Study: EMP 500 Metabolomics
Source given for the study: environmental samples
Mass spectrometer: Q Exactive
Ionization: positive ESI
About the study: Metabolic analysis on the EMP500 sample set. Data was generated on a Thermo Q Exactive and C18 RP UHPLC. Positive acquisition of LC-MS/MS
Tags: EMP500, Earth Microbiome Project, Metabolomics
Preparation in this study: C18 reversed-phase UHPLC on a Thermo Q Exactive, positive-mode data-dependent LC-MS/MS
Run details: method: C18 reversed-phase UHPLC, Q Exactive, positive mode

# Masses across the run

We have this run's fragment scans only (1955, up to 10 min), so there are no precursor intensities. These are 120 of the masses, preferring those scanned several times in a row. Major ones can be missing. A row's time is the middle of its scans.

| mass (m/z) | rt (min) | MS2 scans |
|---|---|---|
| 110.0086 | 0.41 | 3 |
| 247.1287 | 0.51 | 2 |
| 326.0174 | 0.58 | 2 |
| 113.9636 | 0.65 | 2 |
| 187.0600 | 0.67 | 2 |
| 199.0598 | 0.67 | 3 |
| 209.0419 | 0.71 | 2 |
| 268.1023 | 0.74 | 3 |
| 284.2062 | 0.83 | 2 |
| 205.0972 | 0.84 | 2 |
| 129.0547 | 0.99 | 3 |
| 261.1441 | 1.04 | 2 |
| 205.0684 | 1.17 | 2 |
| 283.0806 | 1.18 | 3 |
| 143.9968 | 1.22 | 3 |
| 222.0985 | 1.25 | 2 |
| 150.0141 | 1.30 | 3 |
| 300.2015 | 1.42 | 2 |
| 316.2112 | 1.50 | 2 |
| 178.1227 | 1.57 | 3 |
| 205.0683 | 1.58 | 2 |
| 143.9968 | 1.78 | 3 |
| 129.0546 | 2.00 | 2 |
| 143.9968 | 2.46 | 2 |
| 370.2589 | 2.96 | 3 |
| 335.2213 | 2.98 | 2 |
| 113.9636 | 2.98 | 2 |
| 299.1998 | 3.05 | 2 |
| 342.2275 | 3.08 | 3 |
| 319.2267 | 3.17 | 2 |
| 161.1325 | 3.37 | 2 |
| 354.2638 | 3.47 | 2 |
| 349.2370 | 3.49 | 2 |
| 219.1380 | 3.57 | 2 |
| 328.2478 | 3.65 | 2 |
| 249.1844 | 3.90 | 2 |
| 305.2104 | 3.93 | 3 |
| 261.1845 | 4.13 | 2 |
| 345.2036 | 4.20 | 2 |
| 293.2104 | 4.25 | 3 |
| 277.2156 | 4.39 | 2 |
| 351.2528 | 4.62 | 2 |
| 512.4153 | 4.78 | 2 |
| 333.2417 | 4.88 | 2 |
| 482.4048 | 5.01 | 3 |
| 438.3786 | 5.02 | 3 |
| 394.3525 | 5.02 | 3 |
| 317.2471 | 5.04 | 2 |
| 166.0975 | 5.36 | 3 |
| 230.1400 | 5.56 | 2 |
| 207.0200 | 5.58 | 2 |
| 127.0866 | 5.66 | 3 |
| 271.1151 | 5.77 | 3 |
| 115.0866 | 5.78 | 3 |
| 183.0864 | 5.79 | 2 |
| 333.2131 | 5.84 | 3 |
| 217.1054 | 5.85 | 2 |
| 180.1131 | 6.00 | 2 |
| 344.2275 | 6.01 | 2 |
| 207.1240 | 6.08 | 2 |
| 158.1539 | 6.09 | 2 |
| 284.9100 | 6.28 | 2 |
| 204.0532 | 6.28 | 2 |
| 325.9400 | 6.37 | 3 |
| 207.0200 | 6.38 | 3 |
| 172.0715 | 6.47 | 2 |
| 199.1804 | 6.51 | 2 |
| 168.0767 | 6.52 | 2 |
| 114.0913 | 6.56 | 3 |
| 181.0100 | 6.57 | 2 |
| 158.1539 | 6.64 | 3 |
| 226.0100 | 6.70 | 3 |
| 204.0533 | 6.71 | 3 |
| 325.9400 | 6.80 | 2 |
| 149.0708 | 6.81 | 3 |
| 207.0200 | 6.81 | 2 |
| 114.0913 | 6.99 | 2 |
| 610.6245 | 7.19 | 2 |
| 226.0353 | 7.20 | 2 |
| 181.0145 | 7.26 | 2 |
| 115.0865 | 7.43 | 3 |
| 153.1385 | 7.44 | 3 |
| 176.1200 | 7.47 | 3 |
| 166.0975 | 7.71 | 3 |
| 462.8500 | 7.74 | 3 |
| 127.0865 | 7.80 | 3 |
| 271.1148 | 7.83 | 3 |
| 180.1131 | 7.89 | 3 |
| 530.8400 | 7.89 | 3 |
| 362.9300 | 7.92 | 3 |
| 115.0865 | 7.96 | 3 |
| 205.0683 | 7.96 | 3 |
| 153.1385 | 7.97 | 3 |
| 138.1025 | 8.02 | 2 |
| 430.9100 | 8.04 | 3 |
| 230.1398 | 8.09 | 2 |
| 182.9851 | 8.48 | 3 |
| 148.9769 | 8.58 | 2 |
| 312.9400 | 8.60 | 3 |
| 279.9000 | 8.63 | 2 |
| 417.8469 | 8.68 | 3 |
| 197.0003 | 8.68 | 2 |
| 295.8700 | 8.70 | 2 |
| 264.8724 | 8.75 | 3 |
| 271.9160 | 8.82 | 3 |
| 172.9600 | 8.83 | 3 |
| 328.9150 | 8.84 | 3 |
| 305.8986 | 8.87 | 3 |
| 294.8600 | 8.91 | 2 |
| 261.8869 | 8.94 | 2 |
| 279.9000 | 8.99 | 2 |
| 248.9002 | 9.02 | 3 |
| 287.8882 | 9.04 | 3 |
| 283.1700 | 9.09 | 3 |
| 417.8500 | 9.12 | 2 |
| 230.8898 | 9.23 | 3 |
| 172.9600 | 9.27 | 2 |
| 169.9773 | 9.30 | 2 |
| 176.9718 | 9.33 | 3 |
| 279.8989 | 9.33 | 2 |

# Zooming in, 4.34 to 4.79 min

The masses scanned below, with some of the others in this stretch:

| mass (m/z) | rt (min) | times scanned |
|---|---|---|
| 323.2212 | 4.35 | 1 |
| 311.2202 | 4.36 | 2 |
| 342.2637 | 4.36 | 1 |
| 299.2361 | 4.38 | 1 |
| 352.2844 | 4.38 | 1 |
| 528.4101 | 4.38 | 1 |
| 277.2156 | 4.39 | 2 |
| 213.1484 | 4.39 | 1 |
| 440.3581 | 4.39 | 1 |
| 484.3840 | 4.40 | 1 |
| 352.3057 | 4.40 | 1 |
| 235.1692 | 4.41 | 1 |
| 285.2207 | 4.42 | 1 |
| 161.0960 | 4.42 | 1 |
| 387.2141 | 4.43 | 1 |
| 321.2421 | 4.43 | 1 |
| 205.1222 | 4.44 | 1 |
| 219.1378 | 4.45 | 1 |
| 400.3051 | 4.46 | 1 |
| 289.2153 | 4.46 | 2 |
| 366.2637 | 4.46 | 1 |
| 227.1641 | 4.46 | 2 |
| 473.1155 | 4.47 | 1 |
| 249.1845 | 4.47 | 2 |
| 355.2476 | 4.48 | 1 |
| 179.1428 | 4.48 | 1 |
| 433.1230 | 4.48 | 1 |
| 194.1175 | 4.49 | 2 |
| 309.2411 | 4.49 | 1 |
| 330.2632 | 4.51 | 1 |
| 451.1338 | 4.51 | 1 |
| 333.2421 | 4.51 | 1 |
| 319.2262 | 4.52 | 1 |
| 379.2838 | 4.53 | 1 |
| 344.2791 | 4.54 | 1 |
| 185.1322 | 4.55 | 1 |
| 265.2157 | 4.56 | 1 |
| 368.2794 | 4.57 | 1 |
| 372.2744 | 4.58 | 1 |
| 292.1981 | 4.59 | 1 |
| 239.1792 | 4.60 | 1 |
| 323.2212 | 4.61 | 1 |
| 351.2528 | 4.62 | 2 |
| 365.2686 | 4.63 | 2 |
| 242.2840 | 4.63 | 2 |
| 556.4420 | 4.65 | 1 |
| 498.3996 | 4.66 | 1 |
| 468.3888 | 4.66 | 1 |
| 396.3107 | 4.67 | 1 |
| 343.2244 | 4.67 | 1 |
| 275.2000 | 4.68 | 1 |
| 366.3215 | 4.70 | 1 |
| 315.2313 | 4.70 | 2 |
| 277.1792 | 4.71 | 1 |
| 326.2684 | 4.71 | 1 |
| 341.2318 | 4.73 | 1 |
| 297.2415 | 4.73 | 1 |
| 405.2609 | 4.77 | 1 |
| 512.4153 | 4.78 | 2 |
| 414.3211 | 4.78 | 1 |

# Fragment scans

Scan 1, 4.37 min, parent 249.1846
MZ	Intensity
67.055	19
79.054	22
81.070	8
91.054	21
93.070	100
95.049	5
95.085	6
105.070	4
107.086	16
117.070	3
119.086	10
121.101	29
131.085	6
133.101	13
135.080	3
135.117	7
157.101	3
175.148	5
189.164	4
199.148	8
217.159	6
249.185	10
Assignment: Composition C16H25O2+; not identified further. Confidence 1.00.
Peaks: m/z 67.055 C5H7+; m/z 79.054 C6H7+; m/z 81.070 C6H9+; m/z 91.054 C7H7+; m/z 93.070 C7H9+; m/z 95.049 C6H7O+; m/z 95.085 C7H11+; m/z 105.070 C8H9+; m/z 107.086 C8H11+; m/z 119.086 C9H11+; m/z 121.101 C9H13+; m/z 131.085 C10H11+; m/z 133.101 C10H13+; m/z 135.117 C10H15+; m/z 175.148 C13H19+ (C3H6O2 lost); m/z 199.148 C15H19+; m/z 217.159 C15H21O+ (CH4O lost); m/z 249.185 precursor

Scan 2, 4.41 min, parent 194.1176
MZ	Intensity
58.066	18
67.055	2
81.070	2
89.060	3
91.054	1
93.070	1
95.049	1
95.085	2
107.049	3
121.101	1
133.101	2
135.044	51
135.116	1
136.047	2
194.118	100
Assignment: Composition C11H16NO2+; not identified further. Confidence 1.00.
Peaks: m/z 58.066 C3H8N+; m/z 81.070 C6H9+; m/z 107.049 C7H7O+ (C4H9NO lost); m/z 135.044 C8H7O2+ (C3H9N lost); m/z 194.118 precursor

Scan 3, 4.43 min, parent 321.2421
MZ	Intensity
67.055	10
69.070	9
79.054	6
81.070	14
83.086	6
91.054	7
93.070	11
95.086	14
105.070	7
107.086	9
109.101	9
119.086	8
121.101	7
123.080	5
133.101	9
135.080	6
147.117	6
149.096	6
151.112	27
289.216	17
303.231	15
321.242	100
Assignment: Composition C20H33O3+; not identified further. Confidence 1.00.
Peaks: m/z 67.055 C5H7+; m/z 69.070 C5H9+; m/z 79.054 C6H7+; m/z 81.070 C6H9+; m/z 83.086 C6H11+; m/z 91.054 C7H7+; m/z 93.070 C7H9+; m/z 95.086 C7H11+; m/z 105.070 C8H9+; m/z 107.086 C8H11+; m/z 109.101 C8H13+; m/z 119.086 C9H11+; m/z 121.101 C9H13+; m/z 123.080 C8H11O+; m/z 133.101 C10H13+; m/z 135.080 C9H11O+; m/z 147.117 C11H15+; m/z 149.096 C10H13O+; m/z 151.112 C10H15O+; m/z 289.216 C19H29O2+ (CH4O lost); m/z 303.231 C20H31O2+ (H2O lost); m/z 321.242 precursor

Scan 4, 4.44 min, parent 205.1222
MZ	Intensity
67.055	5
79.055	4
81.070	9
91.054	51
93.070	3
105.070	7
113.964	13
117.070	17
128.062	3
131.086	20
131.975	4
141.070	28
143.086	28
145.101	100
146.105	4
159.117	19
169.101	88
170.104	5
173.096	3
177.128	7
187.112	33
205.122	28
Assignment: Composition C13H17O2+; not identified further. Confidence 0.99.
Peaks: m/z 67.055 C5H7+; m/z 81.070 C6H9+; m/z 91.054 C7H7+; m/z 105.070 C8H9+; m/z 117.070 C9H9+ (C4H8O2 lost); m/z 131.086 C10H11+ (C3H6O2 lost); m/z 141.070 C11H9+; m/z 143.086 C11H11+ (C2H6O2 lost); m/z 145.101 C11H13+ (C2H4O2 lost); m/z 159.117 C12H15+ (CH2O2 lost); m/z 169.101 C13H13+ (2 H2O lost); m/z 177.128 C12H17O+ (CO lost); m/z 187.112 C13H15O+ (H2O lost); m/z 205.122 precursor

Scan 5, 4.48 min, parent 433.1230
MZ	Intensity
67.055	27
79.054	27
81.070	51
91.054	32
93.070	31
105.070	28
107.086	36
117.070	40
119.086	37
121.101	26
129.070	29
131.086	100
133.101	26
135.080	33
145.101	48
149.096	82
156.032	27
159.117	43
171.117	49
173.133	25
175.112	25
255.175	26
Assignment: By mass alone: 173.133 C13H17+, 171.117 C13H15+, 159.117 C12H15+, 149.096 C10H13O+, 145.101 C11H13+, 133.101 C10H13+, 131.086 C10H11+, 129.070 C10H9+, 121.101 C9H13+, 119.086 C9H11+, 117.070 C9H9+, 107.086 C8H11+, 105.070 C8H9+, 93.070 C7H9+, 91.054 C7H7+, 81.070 C6H9+, 79.054 C6H7+, 67.055 C5H7+. Formula candidates: C20H21N2O9+ 0.30. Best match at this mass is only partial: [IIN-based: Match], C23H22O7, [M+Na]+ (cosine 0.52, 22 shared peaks).

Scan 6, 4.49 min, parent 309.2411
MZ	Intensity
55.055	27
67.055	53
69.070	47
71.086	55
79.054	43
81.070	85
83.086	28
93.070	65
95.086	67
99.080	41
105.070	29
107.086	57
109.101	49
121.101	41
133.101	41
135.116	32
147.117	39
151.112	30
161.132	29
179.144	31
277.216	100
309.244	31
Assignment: Composition C19H33O3+; not identified further. Confidence 0.90.
Peaks: m/z 55.055 C4H7+; m/z 67.055 C5H7+; m/z 69.070 C5H9+; m/z 71.086 C5H11+; m/z 79.054 C6H7+; m/z 81.070 C6H9+; m/z 83.086 C6H11+; m/z 93.070 C7H9+; m/z 95.086 C7H11+; m/z 99.080 C6H11O+; m/z 105.070 C8H9+; m/z 107.086 C8H11+; m/z 109.101 C8H13+; m/z 121.101 C9H13+; m/z 133.101 C10H13+; m/z 135.116 C10H15+; m/z 147.117 C11H15+; m/z 151.112 C10H15O+; m/z 161.132 C12H17+; m/z 179.144 C12H19O+; m/z 277.216 C18H29O2+ (CH4O lost); m/z 309.244 precursor

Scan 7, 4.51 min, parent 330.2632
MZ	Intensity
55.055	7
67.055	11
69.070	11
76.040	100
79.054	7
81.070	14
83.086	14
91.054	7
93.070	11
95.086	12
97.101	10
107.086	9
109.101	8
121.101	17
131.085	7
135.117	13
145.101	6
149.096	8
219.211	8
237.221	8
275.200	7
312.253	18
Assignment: Formula C18H35NO4, ion [M+H]+. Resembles 3-hydroxyhexadecanoyl glycine (CCCCCCCCCCCCCC(O)CC(=O)NCC(=O)O) but not peak for peak; possibly an isomer. The spectrum does not place double bonds or branches.
Peaks: m/z 55.055 C4H7+; m/z 67.055 C5H7+; m/z 69.070 C5H9+; m/z 76.040 C2H6NO2+; m/z 79.054 C6H7+; m/z 81.070 C6H9+; m/z 83.086 C6H11+; m/z 93.070 C7H9+; m/z 95.086 C7H11+; m/z 97.101 C7H13+; m/z 107.086 C8H11+; m/z 109.101 C8H13+; m/z 121.101 C9H13+; m/z 135.117 C10H15+; m/z 219.211 C16H27+; m/z 237.221 C16H29O+ (C2H7NO3 lost); m/z 312.253 C18H34NO3+ (H2O lost)

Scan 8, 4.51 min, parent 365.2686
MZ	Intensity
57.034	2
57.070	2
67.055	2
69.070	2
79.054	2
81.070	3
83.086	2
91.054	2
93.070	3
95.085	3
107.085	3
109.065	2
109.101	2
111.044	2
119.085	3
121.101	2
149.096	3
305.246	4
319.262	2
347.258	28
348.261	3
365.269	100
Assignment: Ion C22H37O4+, likely [M+H]+ of C22H36O4; structure open. Confidence 0.74.
Peaks: m/z 57.034 C3H5O+; m/z 57.070 C4H9+; m/z 67.055 C5H7+; m/z 69.070 C5H9+; m/z 79.054 C6H7+; m/z 81.070 C6H9+; m/z 83.086 C6H11+; m/z 91.054 C7H7+; m/z 93.070 C7H9+; m/z 95.085 C7H11+; m/z 107.085 C8H11+; m/z 109.065 C7H9O+; m/z 109.101 C8H13+; m/z 111.044 C6H7O2+; m/z 119.085 C9H11+; m/z 121.101 C9H13+; m/z 149.096 C10H13O+; m/z 305.246 C20H33O2+ (C2H4O2 lost); m/z 319.262 C21H35O2+ (CH2O2 lost); m/z 347.258 C22H35O3+ (H2O lost); m/z 365.269 precursor

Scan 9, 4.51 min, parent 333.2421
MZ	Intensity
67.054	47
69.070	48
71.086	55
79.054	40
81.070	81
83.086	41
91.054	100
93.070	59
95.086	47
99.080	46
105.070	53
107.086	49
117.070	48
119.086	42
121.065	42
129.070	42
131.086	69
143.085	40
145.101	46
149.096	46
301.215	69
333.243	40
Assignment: Composition C21H33O3+; not identified further. Confidence 1.00.
Peaks: m/z 67.054 C5H7+; m/z 69.070 C5H9+; m/z 71.086 C5H11+; m/z 79.054 C6H7+; m/z 81.070 C6H9+; m/z 83.086 C6H11+; m/z 91.054 C7H7+; m/z 93.070 C7H9+; m/z 95.086 C7H11+; m/z 99.080 C6H11O+; m/z 105.070 C8H9+; m/z 107.086 C8H11+; m/z 117.070 C9H9+; m/z 119.086 C9H11+; m/z 121.065 C8H9O+; m/z 129.070 C10H9+; m/z 131.086 C10H11+; m/z 143.085 C11H11+; m/z 145.101 C11H13+; m/z 149.096 C10H13O+; m/z 301.215 C20H29O2+ (CH4O lost); m/z 333.243 precursor

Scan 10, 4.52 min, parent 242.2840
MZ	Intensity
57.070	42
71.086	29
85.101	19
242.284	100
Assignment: Composition C16H36N+; not identified further. Confidence 1.00.
Peaks: m/z 57.070 C4H9+; m/z 71.086 C5H11+; m/z 85.101 C6H13+; m/z 242.284 precursor

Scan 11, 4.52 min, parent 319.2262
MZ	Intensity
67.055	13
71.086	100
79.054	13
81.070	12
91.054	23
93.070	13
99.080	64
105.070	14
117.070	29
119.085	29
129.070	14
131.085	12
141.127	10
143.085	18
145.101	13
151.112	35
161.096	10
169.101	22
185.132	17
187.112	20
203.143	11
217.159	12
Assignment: Composition C20H31O3+; not identified further. Confidence 1.00.
Peaks: m/z 67.055 C5H7+; m/z 71.086 C5H11+; m/z 79.054 C6H7+; m/z 81.070 C6H9+; m/z 91.054 C7H7+; m/z 93.070 C7H9+; m/z 99.080 C6H11O+; m/z 105.070 C8H9+; m/z 117.070 C9H9+; m/z 119.085 C9H11+; m/z 129.070 C10H9+; m/z 131.085 C10H11+; m/z 141.127 C9H17O+; m/z 143.085 C11H11+; m/z 145.101 C11H13+; m/z 151.112 C10H15O+; m/z 161.096 C11H13O+; m/z 169.101 C13H13+; m/z 185.132 C14H17+; m/z 187.112 C13H15O+; m/z 203.143 C14H19O+; m/z 217.159 C15H21O+

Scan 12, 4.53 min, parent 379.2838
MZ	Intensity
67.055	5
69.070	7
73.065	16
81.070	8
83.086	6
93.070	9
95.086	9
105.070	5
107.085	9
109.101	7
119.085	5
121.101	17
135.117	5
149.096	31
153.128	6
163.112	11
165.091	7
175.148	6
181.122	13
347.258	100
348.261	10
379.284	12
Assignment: Composition C23H39O4+; not identified further. Confidence 0.99.
Peaks: m/z 67.055 C5H7+; m/z 69.070 C5H9+; m/z 73.065 C4H9O+; m/z 81.070 C6H9+; m/z 83.086 C6H11+; m/z 93.070 C7H9+; m/z 95.086 C7H11+; m/z 105.070 C8H9+; m/z 107.085 C8H11+; m/z 109.101 C8H13+; m/z 119.085 C9H11+; m/z 121.101 C9H13+; m/z 135.117 C10H15+; m/z 149.096 C10H13O+; m/z 153.128 C10H17O+; m/z 163.112 C11H15O+; m/z 165.091 C10H13O2+; m/z 175.148 C13H19+; m/z 181.122 C11H17O2+; m/z 347.258 C22H35O3+ (CH4O lost); m/z 379.284 precursor

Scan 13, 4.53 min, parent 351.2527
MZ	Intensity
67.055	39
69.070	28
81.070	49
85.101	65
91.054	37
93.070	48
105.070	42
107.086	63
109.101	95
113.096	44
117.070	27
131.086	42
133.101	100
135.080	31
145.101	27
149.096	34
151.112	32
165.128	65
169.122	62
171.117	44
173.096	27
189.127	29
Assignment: Composition C21H35O4+; not identified further. Confidence 1.00.
Peaks: m/z 67.055 C5H7+; m/z 69.070 C5H9+; m/z 81.070 C6H9+; m/z 85.101 C6H13+; m/z 91.054 C7H7+; m/z 93.070 C7H9+; m/z 105.070 C8H9+; m/z 107.086 C8H11+; m/z 109.101 C8H13+; m/z 113.096 C7H13O+; m/z 117.070 C9H9+; m/z 131.086 C10H11+; m/z 133.101 C10H13+; m/z 135.080 C9H11O+; m/z 145.101 C11H13+; m/z 149.096 C10H13O+; m/z 151.112 C10H15O+; m/z 165.128 C11H17O+; m/z 169.122 C10H17O2+; m/z 171.117 C13H15+; m/z 173.096 C12H13O+; m/z 189.127 C13H17O+

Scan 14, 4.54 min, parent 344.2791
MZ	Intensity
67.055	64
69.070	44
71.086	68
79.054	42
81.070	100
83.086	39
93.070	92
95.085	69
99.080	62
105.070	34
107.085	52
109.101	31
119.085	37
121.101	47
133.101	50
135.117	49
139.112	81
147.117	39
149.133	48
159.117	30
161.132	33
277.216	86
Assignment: Composition C19H38NO4+; not identified further. Confidence 1.00.
Peaks: m/z 67.055 C5H7+; m/z 69.070 C5H9+; m/z 71.086 C5H11+; m/z 79.054 C6H7+; m/z 81.070 C6H9+; m/z 83.086 C6H11+; m/z 93.070 C7H9+; m/z 95.085 C7H11+; m/z 99.080 C6H11O+; m/z 105.070 C8H9+; m/z 107.085 C8H11+; m/z 109.101 C8H13+; m/z 119.085 C9H11+; m/z 121.101 C9H13+; m/z 133.101 C10H13+; m/z 135.117 C10H15+; m/z 139.112 C9H15O+; m/z 147.117 C11H15+; m/z 149.133 C11H17+; m/z 159.117 C12H15+; m/z 161.132 C12H17+; m/z 277.216 C18H29O2+

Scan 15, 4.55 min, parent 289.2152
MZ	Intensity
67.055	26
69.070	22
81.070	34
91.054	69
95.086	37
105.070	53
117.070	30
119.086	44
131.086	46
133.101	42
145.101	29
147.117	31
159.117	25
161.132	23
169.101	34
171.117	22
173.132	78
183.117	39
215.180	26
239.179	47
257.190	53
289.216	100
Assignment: Composition C19H29O2+; not identified further. Confidence 1.00.
Peaks: m/z 67.055 C5H7+; m/z 69.070 C5H9+; m/z 81.070 C6H9+; m/z 91.054 C7H7+; m/z 95.086 C7H11+; m/z 105.070 C8H9+; m/z 117.070 C9H9+; m/z 119.086 C9H11+; m/z 131.086 C10H11+; m/z 133.101 C10H13+; m/z 145.101 C11H13+; m/z 147.117 C11H15+; m/z 159.117 C12H15+; m/z 161.132 C12H17+; m/z 171.117 C13H15+; m/z 173.132 C13H17+; m/z 215.180 C16H23+ (C3H6O2 lost); m/z 239.179 C18H23+; m/z 257.190 C18H25O+ (CH4O lost); m/z 289.216 precursor

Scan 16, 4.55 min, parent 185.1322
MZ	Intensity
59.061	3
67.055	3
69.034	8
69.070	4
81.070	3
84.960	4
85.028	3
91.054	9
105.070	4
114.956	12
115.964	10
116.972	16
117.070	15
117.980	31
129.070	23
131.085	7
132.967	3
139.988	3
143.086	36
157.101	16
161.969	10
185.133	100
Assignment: Tentative composition C14H17+. Confidence 0.81.
Peaks: m/z 67.055 C5H7+; m/z 69.070 C5H9+; m/z 81.070 C6H9+; m/z 91.054 C7H7+ (C7H10 lost); m/z 105.070 C8H9+ (C6H8 lost); m/z 117.070 C9H9+ (C5H8 lost); m/z 129.070 C10H9+ (C4H8 lost); m/z 131.085 C10H11+ (C4H6 lost); m/z 143.086 C11H11+ (C3H6 lost); m/z 157.101 C12H13+ (C2H4 lost); m/z 185.133 precursor

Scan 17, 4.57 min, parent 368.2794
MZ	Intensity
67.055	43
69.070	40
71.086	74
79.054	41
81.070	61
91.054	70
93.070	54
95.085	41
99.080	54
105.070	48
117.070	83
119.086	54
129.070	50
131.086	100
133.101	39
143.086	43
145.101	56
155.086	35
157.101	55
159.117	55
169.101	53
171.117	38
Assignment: Composition C21H38NO4+; not identified further. Confidence 1.00.
Peaks: m/z 67.055 C5H7+; m/z 69.070 C5H9+; m/z 71.086 C5H11+; m/z 79.054 C6H7+; m/z 81.070 C6H9+; m/z 91.054 C7H7+; m/z 93.070 C7H9+; m/z 95.085 C7H11+; m/z 99.080 C6H11O+; m/z 105.070 C8H9+; m/z 117.070 C9H9+; m/z 119.086 C9H11+; m/z 129.070 C10H9+; m/z 131.086 C10H11+; m/z 133.101 C10H13+; m/z 143.086 C11H11+; m/z 145.101 C11H13+; m/z 155.086 C12H11+; m/z 157.101 C12H13+; m/z 159.117 C12H15+; m/z 169.101 C13H13+; m/z 171.117 C13H15+

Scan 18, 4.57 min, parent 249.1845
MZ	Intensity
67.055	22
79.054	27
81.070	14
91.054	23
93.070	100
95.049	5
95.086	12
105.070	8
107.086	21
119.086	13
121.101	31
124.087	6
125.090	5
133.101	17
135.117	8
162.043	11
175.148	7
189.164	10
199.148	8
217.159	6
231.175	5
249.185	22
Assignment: Composition C16H25O2+; not identified further. Confidence 1.00.
Peaks: m/z 67.055 C5H7+; m/z 79.054 C6H7+; m/z 81.070 C6H9+; m/z 91.054 C7H7+; m/z 93.070 C7H9+; m/z 95.049 C6H7O+; m/z 95.086 C7H11+; m/z 105.070 C8H9+; m/z 107.086 C8H11+; m/z 119.086 C9H11+; m/z 121.101 C9H13+; m/z 133.101 C10H13+; m/z 135.117 C10H15+; m/z 175.148 C13H19+ (C3H6O2 lost); m/z 189.164 C14H21+ (C2H4O2 lost); m/z 199.148 C15H19+; m/z 217.159 C15H21O+ (CH4O lost); m/z 231.175 C16H23O+ (H2O lost); m/z 249.185 precursor

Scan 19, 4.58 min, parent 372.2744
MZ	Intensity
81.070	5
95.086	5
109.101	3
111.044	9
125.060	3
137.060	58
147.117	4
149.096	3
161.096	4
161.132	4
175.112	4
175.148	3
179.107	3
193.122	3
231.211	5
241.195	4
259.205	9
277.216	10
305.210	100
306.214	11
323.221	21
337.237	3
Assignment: Ion C20H38NO5+, likely [M+NH4]+ of C20H34O5; structure open. Confidence 0.99.
Peaks: m/z 81.070 C6H9+; m/z 95.086 C7H11+; m/z 111.044 C6H7O2+; m/z 137.060 C8H9O2+; m/z 231.211 C17H27+; m/z 259.205 C18H27O+; m/z 277.216 C18H29O2+; m/z 305.210 C19H29O3+; m/z 323.221 C19H31O4+
Ranked candidates for C20H34O5 [M+NH4]+: COC(=O)CCCCCCCCCCCCC1(O)OC(=O)C(C)=C1C 0.08; COC1(CCCCCCCCCCCCC(=O)O)OC(=O)C(C)=C1C (in silico) 0.07; something else 0.85

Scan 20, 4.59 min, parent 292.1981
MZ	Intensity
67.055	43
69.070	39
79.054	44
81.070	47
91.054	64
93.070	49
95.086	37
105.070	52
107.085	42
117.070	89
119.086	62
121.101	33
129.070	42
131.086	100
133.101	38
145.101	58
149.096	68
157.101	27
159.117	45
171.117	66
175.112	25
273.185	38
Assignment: Composition C18H27O3+; not identified further. What was isolated is the M+1 isotope of that ion. Confidence 0.93.

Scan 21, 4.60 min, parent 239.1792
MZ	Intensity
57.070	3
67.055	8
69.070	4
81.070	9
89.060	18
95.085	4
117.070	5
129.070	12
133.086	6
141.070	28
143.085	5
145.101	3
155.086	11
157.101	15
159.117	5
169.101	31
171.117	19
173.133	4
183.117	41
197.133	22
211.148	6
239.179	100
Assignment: Tentative composition C18H23+. Confidence 0.77.
Peaks: m/z 57.070 C4H9+; m/z 67.055 C5H7+; m/z 69.070 C5H9+; m/z 81.070 C6H9+; m/z 95.085 C7H11+; m/z 117.070 C9H9+; m/z 129.070 C10H9+; m/z 141.070 C11H9+ (C7H14 lost); m/z 143.085 C11H11+ (C7H12 lost); m/z 145.101 C11H13+ (C7H10 lost); m/z 155.086 C12H11+ (C6H12 lost); m/z 157.101 C12H13+ (C6H10 lost); m/z 159.117 C12H15+ (C6H8 lost); m/z 169.101 C13H13+ (C5H10 lost); m/z 171.117 C13H15+ (C5H8 lost); m/z 173.133 C13H17+ (C5H6 lost); m/z 183.117 C14H15+ (C4H8 lost); m/z 197.133 C15H17+ (C3H6 lost); m/z 211.148 C16H19+ (C2H4 lost); m/z 239.179 precursor

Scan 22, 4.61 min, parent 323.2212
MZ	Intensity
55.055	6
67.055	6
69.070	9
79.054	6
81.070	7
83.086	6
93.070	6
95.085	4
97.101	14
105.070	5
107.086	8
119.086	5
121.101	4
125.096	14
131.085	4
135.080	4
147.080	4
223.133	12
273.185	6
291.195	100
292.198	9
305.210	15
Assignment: Composition C19H31O4+; not identified further. Confidence 1.00.
Peaks: m/z 55.055 C4H7+; m/z 67.055 C5H7+; m/z 69.070 C5H9+; m/z 79.054 C6H7+; m/z 81.070 C6H9+; m/z 83.086 C6H11+; m/z 93.070 C7H9+; m/z 95.085 C7H11+; m/z 97.101 C7H13+; m/z 105.070 C8H9+; m/z 107.086 C8H11+; m/z 119.086 C9H11+; m/z 125.096 C8H13O+; m/z 135.080 C9H11O+; m/z 223.133 C13H19O3+; m/z 273.185 C18H25O2+; m/z 291.195 C18H27O3+ (CH4O lost); m/z 305.210 C19H29O3+ (H2O lost)

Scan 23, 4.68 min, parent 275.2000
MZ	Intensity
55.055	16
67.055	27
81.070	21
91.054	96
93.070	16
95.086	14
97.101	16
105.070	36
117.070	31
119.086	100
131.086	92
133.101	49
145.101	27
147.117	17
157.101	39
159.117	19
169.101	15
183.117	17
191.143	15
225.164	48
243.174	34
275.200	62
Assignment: Composition C18H27O2+; not identified further. Confidence 1.00. Likely class: Fatty Acyls.
Peaks: m/z 55.055 C4H7+; m/z 67.055 C5H7+; m/z 81.070 C6H9+; m/z 91.054 C7H7+; m/z 93.070 C7H9+; m/z 95.086 C7H11+; m/z 97.101 C7H13+; m/z 105.070 C8H9+; m/z 117.070 C9H9+; m/z 119.086 C9H11+; m/z 131.086 C10H11+; m/z 133.101 C10H13+; m/z 145.101 C11H13+; m/z 147.117 C11H15+; m/z 157.101 C12H13+; m/z 159.117 C12H15+; m/z 191.143 C13H19O+ (C5H8O lost); m/z 225.164 C17H21+; m/z 243.174 C17H23O+ (CH4O lost); m/z 275.200 precursor

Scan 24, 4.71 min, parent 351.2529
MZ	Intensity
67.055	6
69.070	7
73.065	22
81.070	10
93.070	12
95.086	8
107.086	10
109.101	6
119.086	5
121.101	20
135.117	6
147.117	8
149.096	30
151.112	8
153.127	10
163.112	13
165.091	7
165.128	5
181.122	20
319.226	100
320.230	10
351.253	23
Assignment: Composition C21H35O4+; not identified further. Confidence 1.00.
Peaks: m/z 67.055 C5H7+; m/z 69.070 C5H9+; m/z 73.065 C4H9O+; m/z 81.070 C6H9+; m/z 93.070 C7H9+; m/z 95.086 C7H11+; m/z 107.086 C8H11+; m/z 109.101 C8H13+; m/z 119.086 C9H11+; m/z 121.101 C9H13+; m/z 135.117 C10H15+; m/z 147.117 C11H15+; m/z 149.096 C10H13O+; m/z 151.112 C10H15O+; m/z 153.127 C10H17O+; m/z 163.112 C11H15O+; m/z 165.091 C10H13O2+; m/z 165.128 C11H17O+; m/z 181.122 C11H17O2+; m/z 319.226 C20H31O3+ (CH4O lost); m/z 351.253 precursor

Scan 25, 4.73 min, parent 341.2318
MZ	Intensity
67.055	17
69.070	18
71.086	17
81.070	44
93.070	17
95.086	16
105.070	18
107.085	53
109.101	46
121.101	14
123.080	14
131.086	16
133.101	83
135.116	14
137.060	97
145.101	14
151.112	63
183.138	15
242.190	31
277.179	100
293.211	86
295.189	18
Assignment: Tentative composition C19H33O5+. Confidence 0.83.
Peaks: m/z 67.055 C5H7+; m/z 69.070 C5H9+; m/z 71.086 C5H11+; m/z 81.070 C6H9+; m/z 93.070 C7H9+; m/z 95.086 C7H11+; m/z 105.070 C8H9+; m/z 107.085 C8H11+; m/z 109.101 C8H13+; m/z 121.101 C9H13+; m/z 123.080 C8H11O+; m/z 131.086 C10H11+; m/z 133.101 C10H13+; m/z 135.116 C10H15+; m/z 137.060 C8H9O2+; m/z 145.101 C11H13+; m/z 151.112 C10H15O+; m/z 183.138 C11H19O2+; m/z 277.179 C17H25O3+; m/z 293.211 C18H29O3+ (CH4O2 lost); m/z 295.189 C17H27O4+ (C2H6O lost)

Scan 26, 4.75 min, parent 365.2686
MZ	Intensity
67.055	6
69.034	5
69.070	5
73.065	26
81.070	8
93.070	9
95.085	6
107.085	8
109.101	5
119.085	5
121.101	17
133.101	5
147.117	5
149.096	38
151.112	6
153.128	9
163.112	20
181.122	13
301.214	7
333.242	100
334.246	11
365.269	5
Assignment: Tentative composition C22H37O4+. Confidence 0.77.
Peaks: m/z 67.055 C5H7+; m/z 69.034 C4H5O+; m/z 69.070 C5H9+; m/z 73.065 C4H9O+; m/z 81.070 C6H9+; m/z 93.070 C7H9+; m/z 95.085 C7H11+; m/z 107.085 C8H11+; m/z 109.101 C8H13+; m/z 119.085 C9H11+; m/z 121.101 C9H13+; m/z 133.101 C10H13+; m/z 147.117 C11H15+; m/z 149.096 C10H13O+; m/z 151.112 C10H15O+; m/z 153.128 C10H17O+; m/z 163.112 C11H15O+; m/z 181.122 C11H17O2+; m/z 333.242 C21H33O3+ (CH4O lost); m/z 365.269 precursor

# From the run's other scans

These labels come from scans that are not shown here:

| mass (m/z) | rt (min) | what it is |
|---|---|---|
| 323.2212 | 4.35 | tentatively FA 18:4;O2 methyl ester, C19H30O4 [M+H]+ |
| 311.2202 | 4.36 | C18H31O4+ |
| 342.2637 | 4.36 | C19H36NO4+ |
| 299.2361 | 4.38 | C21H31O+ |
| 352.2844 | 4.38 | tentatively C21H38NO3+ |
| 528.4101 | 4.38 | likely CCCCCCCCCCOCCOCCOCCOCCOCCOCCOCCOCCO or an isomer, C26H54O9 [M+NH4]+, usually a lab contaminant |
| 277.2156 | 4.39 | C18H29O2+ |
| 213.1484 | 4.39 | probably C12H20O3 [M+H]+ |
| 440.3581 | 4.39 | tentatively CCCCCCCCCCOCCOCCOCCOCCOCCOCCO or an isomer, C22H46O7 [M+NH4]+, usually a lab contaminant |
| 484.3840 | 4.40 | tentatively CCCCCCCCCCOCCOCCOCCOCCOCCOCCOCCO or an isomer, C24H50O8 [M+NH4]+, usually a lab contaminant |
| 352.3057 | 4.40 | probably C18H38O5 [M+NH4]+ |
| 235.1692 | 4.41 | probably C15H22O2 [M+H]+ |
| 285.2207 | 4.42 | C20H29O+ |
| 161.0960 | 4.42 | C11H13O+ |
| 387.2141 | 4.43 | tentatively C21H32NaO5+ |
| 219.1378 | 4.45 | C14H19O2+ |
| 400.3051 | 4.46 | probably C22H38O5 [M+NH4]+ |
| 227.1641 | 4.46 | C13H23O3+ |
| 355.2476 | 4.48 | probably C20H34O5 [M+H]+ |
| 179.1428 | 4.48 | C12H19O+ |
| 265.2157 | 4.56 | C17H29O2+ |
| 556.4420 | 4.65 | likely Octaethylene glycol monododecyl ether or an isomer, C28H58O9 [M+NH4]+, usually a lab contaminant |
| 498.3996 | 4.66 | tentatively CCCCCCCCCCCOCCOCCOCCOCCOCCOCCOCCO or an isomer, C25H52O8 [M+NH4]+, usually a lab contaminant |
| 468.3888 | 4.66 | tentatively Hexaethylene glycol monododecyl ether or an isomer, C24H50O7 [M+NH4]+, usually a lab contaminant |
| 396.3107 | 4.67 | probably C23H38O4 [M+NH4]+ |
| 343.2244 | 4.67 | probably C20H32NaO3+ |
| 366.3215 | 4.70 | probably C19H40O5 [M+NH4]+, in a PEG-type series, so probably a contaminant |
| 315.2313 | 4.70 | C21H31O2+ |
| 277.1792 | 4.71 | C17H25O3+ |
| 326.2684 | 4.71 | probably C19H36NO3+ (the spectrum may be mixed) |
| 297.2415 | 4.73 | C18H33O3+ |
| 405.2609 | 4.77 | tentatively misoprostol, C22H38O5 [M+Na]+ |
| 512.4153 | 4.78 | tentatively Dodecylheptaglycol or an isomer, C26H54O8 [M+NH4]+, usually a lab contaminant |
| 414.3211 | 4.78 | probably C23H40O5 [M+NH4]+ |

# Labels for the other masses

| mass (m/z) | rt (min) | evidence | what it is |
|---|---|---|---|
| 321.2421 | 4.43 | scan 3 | C20H33O3+ |
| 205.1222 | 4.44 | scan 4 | C13H17O2+ |
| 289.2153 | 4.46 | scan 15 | C19H29O2+ |
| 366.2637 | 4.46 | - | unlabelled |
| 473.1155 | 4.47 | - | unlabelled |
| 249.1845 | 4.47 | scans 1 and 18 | C16H25O2+ |
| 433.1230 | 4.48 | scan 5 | unlabelled |
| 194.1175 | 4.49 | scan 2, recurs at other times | C11H16NO2+ (perhaps background, or a peak's tail) |
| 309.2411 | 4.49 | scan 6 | C19H33O3+ |
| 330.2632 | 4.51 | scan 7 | tentatively 3-hydroxyhexadecanoyl glycine or an isomer, C18H35NO4 [M+H]+ |
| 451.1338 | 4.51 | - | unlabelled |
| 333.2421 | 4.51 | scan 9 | C21H33O3+ |
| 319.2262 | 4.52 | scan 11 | C20H31O3+ |
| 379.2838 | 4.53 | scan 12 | C23H39O4+ |
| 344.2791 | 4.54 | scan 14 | C19H38NO4+ |
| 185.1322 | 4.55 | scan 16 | tentatively C14H17+ |
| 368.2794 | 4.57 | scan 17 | C21H38NO4+ |
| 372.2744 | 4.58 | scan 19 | probably C20H34O5 [M+NH4]+ |
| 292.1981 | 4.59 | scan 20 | perhaps an isotope peak of C18H27O3+ |
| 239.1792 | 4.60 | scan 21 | tentatively C18H23+ |
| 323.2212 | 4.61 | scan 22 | C19H31O4+ |
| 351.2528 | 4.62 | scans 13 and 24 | C21H35O4+ |
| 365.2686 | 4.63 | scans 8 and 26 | probably C22H36O4 [M+H]+ |
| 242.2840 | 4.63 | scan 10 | C16H36N+ |
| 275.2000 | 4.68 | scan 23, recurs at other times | C18H27O2+ (perhaps background, or a peak's tail) |
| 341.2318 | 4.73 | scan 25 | tentatively C19H33O5+ |